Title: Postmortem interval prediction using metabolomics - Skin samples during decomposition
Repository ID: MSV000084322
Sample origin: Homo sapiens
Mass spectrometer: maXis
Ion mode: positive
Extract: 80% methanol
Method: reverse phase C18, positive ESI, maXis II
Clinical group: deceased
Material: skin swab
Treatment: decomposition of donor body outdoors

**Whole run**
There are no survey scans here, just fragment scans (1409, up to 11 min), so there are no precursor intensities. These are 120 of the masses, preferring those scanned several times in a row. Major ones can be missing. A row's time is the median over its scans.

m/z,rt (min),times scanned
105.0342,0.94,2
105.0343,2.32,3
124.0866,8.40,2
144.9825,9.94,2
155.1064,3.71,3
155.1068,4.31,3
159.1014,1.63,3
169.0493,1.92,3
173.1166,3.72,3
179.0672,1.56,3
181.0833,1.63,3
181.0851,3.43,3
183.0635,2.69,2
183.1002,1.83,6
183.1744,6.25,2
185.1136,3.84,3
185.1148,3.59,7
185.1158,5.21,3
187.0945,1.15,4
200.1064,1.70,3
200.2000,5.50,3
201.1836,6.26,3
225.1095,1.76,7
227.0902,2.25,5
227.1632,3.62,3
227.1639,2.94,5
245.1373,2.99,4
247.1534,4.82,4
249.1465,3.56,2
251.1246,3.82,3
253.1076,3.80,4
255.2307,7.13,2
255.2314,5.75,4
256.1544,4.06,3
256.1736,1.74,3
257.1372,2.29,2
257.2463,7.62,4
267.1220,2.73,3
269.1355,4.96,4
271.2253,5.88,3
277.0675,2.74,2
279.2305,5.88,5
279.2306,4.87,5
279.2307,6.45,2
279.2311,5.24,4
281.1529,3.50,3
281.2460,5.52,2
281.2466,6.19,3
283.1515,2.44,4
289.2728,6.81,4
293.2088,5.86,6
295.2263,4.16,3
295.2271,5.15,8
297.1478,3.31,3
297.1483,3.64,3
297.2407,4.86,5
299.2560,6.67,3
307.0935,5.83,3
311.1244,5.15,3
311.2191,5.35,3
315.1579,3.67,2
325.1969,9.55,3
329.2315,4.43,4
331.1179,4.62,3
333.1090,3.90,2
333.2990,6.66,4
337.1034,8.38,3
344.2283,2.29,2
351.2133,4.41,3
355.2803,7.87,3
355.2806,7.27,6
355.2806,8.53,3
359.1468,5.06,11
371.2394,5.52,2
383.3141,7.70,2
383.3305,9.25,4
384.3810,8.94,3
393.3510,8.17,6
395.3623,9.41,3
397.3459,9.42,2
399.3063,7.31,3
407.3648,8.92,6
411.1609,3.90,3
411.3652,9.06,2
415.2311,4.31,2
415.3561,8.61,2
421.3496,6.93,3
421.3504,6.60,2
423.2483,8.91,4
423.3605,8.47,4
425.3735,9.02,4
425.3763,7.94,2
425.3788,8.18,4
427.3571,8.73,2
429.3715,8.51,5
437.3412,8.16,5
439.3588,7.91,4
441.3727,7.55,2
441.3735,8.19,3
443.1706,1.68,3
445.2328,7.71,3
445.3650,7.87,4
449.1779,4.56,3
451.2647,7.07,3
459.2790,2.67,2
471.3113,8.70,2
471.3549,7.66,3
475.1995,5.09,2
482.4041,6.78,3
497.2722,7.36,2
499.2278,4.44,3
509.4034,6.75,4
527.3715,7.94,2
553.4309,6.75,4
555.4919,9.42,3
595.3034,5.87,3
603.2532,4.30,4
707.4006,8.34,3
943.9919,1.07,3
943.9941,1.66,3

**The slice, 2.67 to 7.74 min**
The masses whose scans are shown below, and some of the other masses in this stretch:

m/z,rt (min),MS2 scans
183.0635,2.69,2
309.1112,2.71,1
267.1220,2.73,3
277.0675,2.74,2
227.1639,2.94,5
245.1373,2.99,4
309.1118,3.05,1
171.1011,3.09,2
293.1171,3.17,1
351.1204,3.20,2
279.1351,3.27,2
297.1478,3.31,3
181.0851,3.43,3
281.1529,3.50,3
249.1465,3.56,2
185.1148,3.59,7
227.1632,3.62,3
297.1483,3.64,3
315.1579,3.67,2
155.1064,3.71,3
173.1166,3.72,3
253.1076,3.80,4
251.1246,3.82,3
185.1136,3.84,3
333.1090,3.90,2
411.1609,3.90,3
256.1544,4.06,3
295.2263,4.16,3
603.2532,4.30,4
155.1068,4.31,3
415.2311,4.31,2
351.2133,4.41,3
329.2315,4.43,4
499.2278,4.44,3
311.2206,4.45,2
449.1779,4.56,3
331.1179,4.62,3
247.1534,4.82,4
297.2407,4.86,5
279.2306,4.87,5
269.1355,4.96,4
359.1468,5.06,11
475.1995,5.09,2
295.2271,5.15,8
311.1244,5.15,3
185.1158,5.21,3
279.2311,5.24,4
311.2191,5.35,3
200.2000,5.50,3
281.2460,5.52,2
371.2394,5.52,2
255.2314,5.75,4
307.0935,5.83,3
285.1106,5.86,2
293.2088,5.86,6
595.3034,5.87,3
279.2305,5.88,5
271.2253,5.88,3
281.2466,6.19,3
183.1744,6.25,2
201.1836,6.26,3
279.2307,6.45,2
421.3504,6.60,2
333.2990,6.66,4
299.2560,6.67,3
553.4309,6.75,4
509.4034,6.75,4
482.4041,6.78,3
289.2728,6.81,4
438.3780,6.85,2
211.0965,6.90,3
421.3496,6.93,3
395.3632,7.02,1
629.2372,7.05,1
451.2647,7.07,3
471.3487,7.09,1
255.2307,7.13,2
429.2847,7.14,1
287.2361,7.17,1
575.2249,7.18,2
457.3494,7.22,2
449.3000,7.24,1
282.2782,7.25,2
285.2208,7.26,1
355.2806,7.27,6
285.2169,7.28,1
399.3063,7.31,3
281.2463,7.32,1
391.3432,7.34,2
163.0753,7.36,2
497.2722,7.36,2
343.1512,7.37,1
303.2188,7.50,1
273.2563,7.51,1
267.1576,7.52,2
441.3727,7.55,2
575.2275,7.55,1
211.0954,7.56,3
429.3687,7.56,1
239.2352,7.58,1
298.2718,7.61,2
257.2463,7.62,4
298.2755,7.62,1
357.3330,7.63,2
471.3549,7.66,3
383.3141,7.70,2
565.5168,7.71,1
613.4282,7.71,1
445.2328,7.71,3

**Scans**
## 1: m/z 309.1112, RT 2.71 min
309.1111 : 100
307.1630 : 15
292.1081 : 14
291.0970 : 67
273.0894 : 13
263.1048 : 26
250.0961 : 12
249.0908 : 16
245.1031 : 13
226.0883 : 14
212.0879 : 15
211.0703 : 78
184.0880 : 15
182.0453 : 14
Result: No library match. No confident formula. Losses from the precursor: 2 H2O to 273.0894, CH2O2 to 263.1048, C2H4O2 to 249.0908.

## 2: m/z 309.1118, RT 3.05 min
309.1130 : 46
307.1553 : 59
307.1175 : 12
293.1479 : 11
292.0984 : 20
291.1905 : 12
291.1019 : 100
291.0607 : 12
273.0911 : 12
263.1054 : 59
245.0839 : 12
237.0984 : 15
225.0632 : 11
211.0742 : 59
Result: Best ion formula, uncertain: C19H17O4+.
Fragment ions: 211.0742: C14H11O2+ loss of C5H6O2; 263.1054: C18H15O2+ loss of CH2O2; 273.0911: C19H13O2+ loss of 2 H2O; 291.1019: C19H15O3+ loss of H2O; 309.1130: C19H17O4+ precursor

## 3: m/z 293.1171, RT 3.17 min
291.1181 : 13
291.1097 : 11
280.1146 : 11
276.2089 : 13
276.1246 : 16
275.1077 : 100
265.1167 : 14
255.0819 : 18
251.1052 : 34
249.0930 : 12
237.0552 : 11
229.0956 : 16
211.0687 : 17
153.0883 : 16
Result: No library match. No confident formula. Losses from the precursor: H2O to 275.1077, C2H2O to 251.1052, C4H8 to 237.0552.

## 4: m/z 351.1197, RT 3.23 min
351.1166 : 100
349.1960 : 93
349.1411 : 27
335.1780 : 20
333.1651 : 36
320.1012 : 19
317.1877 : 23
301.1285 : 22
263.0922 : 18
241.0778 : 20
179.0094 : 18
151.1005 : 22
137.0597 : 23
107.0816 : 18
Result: Best ion formula, uncertain: C19H20NaO5+. Another ion of the same compound would help confirm this.

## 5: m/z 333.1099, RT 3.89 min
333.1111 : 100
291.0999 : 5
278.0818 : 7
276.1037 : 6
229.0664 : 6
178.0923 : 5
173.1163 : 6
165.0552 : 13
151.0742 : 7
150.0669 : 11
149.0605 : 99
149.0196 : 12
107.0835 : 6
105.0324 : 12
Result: C19H18NaO4+; most likely C19H18O4 as [M+Na]+. No structure assigned. Another ion of the same compound would help confirm this.
Fragment ions: 149.0196: C6H6NaO3+; 149.0605: C9H9O2+; 165.0552: C9H9O3+; 229.0664: C17H9O+; 291.0999: C17H16NaO3+ loss of C2H2O; 333.1111: C19H18NaO4+ precursor

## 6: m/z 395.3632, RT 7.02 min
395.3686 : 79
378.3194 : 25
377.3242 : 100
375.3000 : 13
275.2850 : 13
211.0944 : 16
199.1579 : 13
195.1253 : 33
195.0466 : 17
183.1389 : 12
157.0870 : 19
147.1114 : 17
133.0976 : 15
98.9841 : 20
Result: Best ion formula, uncertain: C29H47+. A better scan would help confirm this. Some main peaks are unassigned, so the spectrum may be mixed.

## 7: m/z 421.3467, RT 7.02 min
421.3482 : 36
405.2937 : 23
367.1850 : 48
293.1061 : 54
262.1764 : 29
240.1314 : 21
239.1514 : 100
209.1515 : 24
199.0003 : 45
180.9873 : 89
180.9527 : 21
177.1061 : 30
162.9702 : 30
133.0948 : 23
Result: Best ion formula, uncertain: C23H49O6+. A better scan would help confirm this. Some main peaks are unassigned, so the spectrum may be mixed.

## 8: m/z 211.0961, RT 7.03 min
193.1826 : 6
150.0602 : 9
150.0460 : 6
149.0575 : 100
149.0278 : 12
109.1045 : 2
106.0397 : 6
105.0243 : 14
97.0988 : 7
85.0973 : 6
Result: Composition C11H15O4+; not identified further. A better scan would help confirm this. Some main peaks are unassigned, so the spectrum may be mixed.

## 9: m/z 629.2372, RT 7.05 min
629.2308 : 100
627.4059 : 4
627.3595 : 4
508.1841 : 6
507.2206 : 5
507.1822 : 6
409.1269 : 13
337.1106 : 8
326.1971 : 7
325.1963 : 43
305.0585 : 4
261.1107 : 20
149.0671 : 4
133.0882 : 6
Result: Best ion formula, uncertain: C36H37O10+. Another ion of the same compound would help confirm this.
Fragment ions: 261.1107: C15H17O4+; 325.1963: C25H25+; 409.1269: C23H21O7+; 507.1822: C32H27O6+

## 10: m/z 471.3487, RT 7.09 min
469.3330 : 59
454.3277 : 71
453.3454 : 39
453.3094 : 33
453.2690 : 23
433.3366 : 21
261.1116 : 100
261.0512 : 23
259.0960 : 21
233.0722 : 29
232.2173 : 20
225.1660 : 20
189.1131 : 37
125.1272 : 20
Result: Best ion formula, uncertain: C30H47O4+. A better scan would help confirm this.

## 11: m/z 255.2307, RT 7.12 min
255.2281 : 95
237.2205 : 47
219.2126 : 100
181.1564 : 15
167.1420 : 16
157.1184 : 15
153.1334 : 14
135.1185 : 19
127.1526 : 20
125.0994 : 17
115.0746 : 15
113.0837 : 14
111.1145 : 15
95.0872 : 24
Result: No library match. Ranked ion formulas (unconfirmed): C16H31O2+ 0.83. Under C16H31O2+: peaks explained: 237.2205 C16H29O+, 219.2126 C16H27+, 167.1420 C11H19O+, 135.1185 C10H15+, 115.0746 C6H11O2+, 95.0872 C7H11+. Losses from the precursor: H2O to 237.2205.

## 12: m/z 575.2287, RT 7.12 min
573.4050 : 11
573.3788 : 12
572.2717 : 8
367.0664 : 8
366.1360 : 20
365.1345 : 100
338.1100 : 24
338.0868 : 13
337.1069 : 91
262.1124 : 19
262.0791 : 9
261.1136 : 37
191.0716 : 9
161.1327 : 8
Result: Best ion formula, uncertain: C31H36NaO9+. A better scan would help confirm this.
Fragment ions: 161.1327: C12H17+; 191.0716: C11H11O3+; 261.1136: C15H17O4+

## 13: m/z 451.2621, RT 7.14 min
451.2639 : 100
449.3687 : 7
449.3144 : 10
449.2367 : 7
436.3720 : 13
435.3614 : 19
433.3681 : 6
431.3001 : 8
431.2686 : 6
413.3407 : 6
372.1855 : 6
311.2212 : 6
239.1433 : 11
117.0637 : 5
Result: Best ion formula, uncertain: C23H40NaO7+. Another ion of the same compound would help confirm this.

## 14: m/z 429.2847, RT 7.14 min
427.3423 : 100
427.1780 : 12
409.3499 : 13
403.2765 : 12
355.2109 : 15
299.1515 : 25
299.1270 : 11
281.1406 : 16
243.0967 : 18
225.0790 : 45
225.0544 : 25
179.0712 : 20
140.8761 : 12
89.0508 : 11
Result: Composition C23H41O7+; not identified further. A better scan would help confirm this. Some main peaks are unassigned, so the spectrum may be mixed.

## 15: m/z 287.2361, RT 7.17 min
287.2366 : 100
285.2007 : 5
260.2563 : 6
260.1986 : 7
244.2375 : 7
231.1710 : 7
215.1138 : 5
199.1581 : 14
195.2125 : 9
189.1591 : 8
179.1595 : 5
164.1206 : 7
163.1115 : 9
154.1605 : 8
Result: Best ion formula, uncertain: C20H31O+. A better scan would help confirm this.

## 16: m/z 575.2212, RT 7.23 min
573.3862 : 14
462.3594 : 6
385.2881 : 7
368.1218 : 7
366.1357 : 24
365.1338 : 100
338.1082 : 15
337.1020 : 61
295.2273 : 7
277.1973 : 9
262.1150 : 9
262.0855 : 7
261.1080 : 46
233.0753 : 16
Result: C31H36NaO9+; most likely C31H36O9 as [M+Na]+. No structure assigned.
Fragment ions: 261.1080: C13H18NaO4+; 277.1973: C21H25+; 337.1020: C18H18NaO5+; 365.1338: C20H22NaO5+

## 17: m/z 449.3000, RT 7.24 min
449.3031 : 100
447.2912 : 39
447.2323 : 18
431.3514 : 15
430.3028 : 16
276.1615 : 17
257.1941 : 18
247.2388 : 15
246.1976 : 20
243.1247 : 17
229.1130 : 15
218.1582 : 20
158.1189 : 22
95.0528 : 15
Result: Best ion formula, uncertain: C28H42NaO3+. Another ion of the same compound would help confirm this. Some main peaks are unassigned, so the spectrum may be mixed.

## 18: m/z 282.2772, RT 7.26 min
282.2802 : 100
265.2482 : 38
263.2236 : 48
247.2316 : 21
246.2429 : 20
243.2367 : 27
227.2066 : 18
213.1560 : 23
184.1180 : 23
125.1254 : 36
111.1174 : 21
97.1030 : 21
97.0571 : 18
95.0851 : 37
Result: Best ion formula, uncertain: C18H36NO+. A better scan would help confirm this. Some main peaks are unassigned, so the spectrum may be mixed.

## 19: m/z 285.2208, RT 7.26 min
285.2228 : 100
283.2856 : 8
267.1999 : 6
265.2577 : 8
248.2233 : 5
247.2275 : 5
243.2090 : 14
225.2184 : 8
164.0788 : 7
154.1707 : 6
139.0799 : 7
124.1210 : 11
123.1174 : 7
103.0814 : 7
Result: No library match. No confident formula. Losses from the precursor: C2H2O to 243.2090. Fragments with one fitting formula: 123.1174 C9H15+.

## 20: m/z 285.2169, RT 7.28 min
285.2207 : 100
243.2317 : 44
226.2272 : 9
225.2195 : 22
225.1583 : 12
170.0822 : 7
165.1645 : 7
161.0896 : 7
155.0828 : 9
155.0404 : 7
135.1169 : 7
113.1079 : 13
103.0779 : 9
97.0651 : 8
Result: Composition C18H30NaO+; not identified further. Another ion of the same compound would help confirm this.

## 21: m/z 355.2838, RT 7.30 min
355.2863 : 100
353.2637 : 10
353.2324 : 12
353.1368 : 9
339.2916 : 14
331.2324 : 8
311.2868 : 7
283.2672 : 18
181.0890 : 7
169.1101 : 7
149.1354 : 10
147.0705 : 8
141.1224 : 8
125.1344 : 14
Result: Best ion formula, uncertain: C21H39O4+. A better scan would help confirm this.

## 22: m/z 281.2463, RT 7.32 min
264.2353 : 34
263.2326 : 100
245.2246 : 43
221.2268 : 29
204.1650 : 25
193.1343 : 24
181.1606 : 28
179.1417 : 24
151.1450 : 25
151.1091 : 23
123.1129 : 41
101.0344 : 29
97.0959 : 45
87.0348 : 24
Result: Best ion formula, uncertain: C18H33O2+. Some main peaks are unassigned, so the spectrum may be mixed.

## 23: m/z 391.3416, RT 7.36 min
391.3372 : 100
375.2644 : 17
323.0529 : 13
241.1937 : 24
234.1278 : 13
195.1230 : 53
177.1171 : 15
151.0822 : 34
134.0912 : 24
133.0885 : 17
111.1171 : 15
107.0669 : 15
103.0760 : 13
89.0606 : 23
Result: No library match. No confident formula. Fragments with one fitting formula: 111.1171 C8H15+, 89.0606 C4H9O2+. Commonly read as 89.0606 (polyethylene glycol unit), though other structures fit.

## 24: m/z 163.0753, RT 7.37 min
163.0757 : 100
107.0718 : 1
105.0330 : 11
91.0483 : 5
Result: Composition C10H11O2+; not identified further. A better scan would help confirm this.
Fragment ions: 105.0330: C7H5O+ loss of C3H6O; 163.0757: C10H11O2+ precursor
Chance of each structure: Allyl benzoate, C=CCOC(=O)c1ccccc1 as [M+H]+ 0.34; Benzoylacetone, CC(=O)CC(=O)c1ccccc1 as [M+H]+ 0.10; 3-hydroxypropyl benzoate, O=C(OCCCO)c1ccccc1 as [M+H-H2O]+ 0.05; none of these 0.51

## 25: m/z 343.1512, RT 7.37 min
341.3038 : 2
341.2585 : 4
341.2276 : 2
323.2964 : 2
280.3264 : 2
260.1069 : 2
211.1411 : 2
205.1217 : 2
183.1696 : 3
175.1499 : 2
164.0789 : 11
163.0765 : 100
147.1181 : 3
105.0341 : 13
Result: [M+H]+ of C20H22O5; probably Di(propylene glycol) dibenzoate, CC(COCC(C)OC(=O)c1ccccc1)OC(=O)c1ccccc1 or a near isomer. A better scan would help confirm this.
Fragment ions: 105.0341: C7H5O+; 163.0765: C10H11O2+
Chance of each structure for C20H22O5 [M+H]+: Di(propylene glycol) dibenzoate, CC(COCC(C)OC(=O)c1ccccc1)OC(=O)c1ccccc1 0.47; 3-(3-benzoyloxypropoxy)propyl benzoate, O=C(OCCCOCCCOC(=O)c1ccccc1)c1ccccc1 0.07; 2-(2-benzoyloxypropoxy)propyl benzoate, CC(COC(=O)c1ccccc1)OCC(C)OC(=O)c1ccccc1 0.06; none of these 0.40

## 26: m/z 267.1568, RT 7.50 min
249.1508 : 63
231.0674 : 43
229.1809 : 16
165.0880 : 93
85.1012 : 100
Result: Best ion formula, uncertain: C15H23O4+.
Fragment ions: 85.1012: C6H13+; 249.1508: C15H21O3+ loss of H2O
Chance of each structure for C15H22O4 [M+H]+: CC(C)=CCC1=C(O)C(C(=O)CC(C)C)=C(O)C1O 0.16; none of these 0.84

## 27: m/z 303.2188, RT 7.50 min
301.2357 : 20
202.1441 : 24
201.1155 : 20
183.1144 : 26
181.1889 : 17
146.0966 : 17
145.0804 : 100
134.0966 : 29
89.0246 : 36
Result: Best ion formula, uncertain: C16H31O5+. A better scan would help confirm this. Some main peaks are unassigned, so the spectrum may be mixed.

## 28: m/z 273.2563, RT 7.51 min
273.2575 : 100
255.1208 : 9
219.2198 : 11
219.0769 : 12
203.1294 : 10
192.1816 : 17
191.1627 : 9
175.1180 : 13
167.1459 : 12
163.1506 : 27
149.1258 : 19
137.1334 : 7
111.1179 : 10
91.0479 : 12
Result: Best ion formula, uncertain: C20H33+. A better scan would help confirm this. Some main peaks are unassigned, so the spectrum may be mixed.

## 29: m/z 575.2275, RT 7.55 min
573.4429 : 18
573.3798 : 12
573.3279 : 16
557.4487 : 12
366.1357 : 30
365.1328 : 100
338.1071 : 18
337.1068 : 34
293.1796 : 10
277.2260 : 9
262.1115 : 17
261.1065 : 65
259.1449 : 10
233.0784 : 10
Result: Best ion formula, uncertain: C31H36NaO9+. A better scan would help confirm this.

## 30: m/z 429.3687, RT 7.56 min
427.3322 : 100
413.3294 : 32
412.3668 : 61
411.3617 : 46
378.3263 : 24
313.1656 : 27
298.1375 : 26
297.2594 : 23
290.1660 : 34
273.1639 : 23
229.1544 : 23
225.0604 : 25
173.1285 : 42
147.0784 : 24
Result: Best ion formula, uncertain: C29H49O2+. A better scan would help confirm this. Some main peaks are unassigned, so the spectrum may be mixed.

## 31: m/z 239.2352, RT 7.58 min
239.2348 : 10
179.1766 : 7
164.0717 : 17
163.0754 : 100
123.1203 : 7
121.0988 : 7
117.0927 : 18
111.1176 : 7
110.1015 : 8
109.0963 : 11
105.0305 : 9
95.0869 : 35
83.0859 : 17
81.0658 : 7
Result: Composition C16H31O+; not identified further. A better scan would help confirm this. Some main peaks are unassigned, so the spectrum may be mixed.

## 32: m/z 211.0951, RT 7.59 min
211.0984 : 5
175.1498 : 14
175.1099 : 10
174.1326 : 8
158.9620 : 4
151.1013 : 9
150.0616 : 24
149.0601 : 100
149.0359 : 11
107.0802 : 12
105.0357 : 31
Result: Likely 2-(2-Hydroxyethoxy)ethyl benzoate, O=C(OCCOCCO)c1ccccc1 (C11H14O4, [M+H]+). Class: Benzene and substituted derivatives. A better scan would help confirm this.
Fragment ions: 149.0601: C9H9O2+ (*CCOC(=O)c1ccccc1); 211.0984: C11H15O4+ precursor
Chance of each structure for C11H14O4 [M+H]+: 2-(2-Hydroxyethoxy)ethyl benzoate, O=C(OCCOCCO)c1ccccc1 0.76; none of these 0.24

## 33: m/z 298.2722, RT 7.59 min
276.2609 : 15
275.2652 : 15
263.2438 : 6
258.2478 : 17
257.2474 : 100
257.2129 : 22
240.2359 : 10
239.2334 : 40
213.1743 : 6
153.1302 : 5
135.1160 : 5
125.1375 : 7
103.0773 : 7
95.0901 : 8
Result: Best ion formula, uncertain: C18H36NO2+. Some main peaks are unassigned, so the spectrum may be mixed.

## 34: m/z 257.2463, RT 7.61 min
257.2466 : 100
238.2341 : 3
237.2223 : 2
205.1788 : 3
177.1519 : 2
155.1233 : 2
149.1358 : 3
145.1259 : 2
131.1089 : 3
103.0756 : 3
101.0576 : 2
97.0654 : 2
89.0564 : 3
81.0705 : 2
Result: Composition C16H33O2+; not identified further.

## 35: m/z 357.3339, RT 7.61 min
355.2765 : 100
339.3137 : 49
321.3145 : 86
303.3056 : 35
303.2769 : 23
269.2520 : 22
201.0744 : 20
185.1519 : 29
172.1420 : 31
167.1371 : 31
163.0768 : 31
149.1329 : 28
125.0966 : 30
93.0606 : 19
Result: Best ion formula, uncertain: C22H45O3+. A better scan would help confirm this. Some main peaks are unassigned, so the spectrum may be mixed.

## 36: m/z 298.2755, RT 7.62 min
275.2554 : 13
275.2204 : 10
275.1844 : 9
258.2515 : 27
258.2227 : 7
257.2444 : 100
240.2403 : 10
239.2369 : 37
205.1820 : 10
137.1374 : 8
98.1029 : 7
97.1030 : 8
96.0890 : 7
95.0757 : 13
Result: Composition C18H36NO2+; not identified further. A better scan would help confirm this. Some main peaks are unassigned, so the spectrum may be mixed.

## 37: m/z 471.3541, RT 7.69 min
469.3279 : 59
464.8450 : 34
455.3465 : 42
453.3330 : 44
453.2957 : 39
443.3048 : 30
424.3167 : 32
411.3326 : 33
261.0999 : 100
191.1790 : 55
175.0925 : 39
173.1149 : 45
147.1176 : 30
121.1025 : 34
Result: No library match. No confident formula. Losses from the precursor: C2H4O2 to 411.3326. Fragments with one fitting formula: 121.1025 C9H13+.

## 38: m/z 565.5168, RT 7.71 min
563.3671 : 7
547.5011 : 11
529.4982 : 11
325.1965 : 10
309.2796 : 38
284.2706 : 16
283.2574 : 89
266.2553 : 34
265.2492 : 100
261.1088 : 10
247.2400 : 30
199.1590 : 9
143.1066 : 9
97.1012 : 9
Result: Composition C36H69O4+; not identified further. A better scan would help confirm this. Some main peaks are unassigned, so the spectrum may be mixed.

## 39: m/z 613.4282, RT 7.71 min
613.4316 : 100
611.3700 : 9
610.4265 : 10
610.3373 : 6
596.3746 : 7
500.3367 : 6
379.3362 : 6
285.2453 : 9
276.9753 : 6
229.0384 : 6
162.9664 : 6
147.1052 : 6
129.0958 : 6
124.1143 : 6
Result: Best ion formula, uncertain: C32H62NaO9+. Another ion of the same compound would help confirm this.

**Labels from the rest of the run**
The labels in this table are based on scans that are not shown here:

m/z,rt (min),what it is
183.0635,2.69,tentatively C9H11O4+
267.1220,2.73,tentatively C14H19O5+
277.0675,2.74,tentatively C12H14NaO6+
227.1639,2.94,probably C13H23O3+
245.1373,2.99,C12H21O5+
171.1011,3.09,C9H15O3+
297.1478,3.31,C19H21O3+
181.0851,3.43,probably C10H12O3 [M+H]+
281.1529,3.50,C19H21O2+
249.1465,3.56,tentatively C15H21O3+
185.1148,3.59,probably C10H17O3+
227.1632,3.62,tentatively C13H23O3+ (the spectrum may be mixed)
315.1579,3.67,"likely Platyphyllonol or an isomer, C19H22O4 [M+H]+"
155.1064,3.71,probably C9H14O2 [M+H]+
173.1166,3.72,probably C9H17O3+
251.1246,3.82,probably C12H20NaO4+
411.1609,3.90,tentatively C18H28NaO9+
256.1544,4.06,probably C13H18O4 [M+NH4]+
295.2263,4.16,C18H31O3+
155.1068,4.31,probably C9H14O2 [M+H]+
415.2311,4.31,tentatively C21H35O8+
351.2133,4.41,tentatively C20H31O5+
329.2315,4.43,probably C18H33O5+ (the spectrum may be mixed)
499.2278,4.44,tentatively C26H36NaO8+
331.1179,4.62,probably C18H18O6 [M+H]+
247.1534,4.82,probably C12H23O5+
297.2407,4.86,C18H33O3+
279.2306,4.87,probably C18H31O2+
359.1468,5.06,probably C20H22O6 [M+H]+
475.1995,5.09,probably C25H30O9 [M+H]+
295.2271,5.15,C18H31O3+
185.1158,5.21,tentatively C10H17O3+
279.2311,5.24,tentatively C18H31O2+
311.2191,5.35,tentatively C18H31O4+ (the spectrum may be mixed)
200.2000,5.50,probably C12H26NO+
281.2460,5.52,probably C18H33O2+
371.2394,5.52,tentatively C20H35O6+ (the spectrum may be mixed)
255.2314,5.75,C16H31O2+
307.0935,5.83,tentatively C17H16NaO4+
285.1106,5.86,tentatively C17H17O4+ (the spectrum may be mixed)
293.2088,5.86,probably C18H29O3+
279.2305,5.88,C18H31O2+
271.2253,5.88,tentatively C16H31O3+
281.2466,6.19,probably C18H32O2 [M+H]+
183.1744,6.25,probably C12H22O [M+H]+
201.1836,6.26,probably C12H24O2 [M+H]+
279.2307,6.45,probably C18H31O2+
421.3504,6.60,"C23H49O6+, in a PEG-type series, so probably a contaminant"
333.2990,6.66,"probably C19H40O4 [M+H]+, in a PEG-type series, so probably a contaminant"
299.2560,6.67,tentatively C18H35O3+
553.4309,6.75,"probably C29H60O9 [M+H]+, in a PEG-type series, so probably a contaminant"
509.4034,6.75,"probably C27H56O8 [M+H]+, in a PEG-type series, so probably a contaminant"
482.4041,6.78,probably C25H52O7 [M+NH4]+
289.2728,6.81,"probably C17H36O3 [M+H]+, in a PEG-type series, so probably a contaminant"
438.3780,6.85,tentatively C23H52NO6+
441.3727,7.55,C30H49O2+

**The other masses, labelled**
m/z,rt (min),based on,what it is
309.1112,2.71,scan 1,not assigned
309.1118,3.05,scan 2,tentatively C19H17O4+
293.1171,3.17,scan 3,not assigned
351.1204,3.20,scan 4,tentatively C19H20NaO5+
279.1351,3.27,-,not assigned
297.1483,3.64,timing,probably [M+H-H2O]+ of the molecule that gives 315.1579 (likely Platyphyllonol or an isomer)
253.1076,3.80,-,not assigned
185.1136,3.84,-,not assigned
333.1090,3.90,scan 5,probably C19H18O4 [M+Na]+
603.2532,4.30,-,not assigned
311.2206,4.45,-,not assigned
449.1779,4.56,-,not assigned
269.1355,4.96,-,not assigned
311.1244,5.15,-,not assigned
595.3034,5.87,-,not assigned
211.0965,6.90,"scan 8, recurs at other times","probably C11H15O4+ (the spectrum may be mixed) (perhaps background, or a peak's tail)"
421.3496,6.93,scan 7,"tentatively C23H49O6+ (the spectrum may be mixed), in a PEG-type series, so probably a contaminant"
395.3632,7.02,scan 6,tentatively C29H47+ (the spectrum may be mixed)
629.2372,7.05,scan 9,tentatively C36H37O10+
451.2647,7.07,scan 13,tentatively C23H40NaO7+
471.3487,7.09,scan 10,tentatively C30H47O4+
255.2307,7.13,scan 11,not assigned
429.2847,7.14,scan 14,probably C23H41O7+ (the spectrum may be mixed)
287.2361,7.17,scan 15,tentatively C20H31O+
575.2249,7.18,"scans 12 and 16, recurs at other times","probably C31H36O9 [M+Na]+ (perhaps background, or a peak's tail)"
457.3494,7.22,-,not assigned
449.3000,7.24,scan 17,tentatively C28H42NaO3+ (the spectrum may be mixed)
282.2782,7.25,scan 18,tentatively C18H36NO+ (the spectrum may be mixed)
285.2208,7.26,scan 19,not assigned
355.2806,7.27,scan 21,tentatively C21H39O4+
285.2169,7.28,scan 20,probably C18H30NaO+
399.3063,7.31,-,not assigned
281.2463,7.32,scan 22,tentatively C18H33O2+ (the spectrum may be mixed)
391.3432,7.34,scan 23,not assigned
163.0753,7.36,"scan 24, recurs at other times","probably C10H11O2+ (perhaps background, or a peak's tail)"
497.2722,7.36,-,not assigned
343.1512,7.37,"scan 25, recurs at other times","likely Di(propylene glycol) dibenzoate or an isomer, C20H22O5 [M+H]+, usually a lab contaminant (perhaps background, or a peak's tail)"
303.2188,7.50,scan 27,tentatively C16H31O5+ (the spectrum may be mixed)
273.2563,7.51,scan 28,tentatively C20H33+ (the spectrum may be mixed)
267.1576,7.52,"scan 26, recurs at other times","tentatively C15H23O4+ (perhaps background, or a peak's tail)"
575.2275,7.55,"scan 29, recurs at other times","tentatively C31H36NaO9+ (perhaps background, or a peak's tail)"
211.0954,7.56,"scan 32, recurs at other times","likely 2-(2-Hydroxyethoxy)ethyl benzoate, C11H14O4 [M+H]+, usually a lab contaminant (perhaps background, or a peak's tail)"
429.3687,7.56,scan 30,tentatively C29H49O2+ (the spectrum may be mixed)
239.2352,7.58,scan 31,probably C16H31O+ (the spectrum may be mixed)
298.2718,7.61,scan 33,tentatively C18H36NO2+ (the spectrum may be mixed)
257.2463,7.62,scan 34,probably C16H33O2+
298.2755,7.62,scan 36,probably C18H36NO2+ (the spectrum may be mixed)
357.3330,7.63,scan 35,tentatively C22H45O3+ (the spectrum may be mixed)
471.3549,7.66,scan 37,not assigned
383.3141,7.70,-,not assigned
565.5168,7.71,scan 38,probably C36H69O4+ (the spectrum may be mixed)
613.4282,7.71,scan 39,tentatively C32H62NaO9+
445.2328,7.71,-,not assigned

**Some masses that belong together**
- At 3.67 min, 2 masses probably come from one molecule, likely Platyphyllonol or an isomer (C19H22O4): 315.1579 [M+H]+ and 297.1483 [M+H-H2O]+.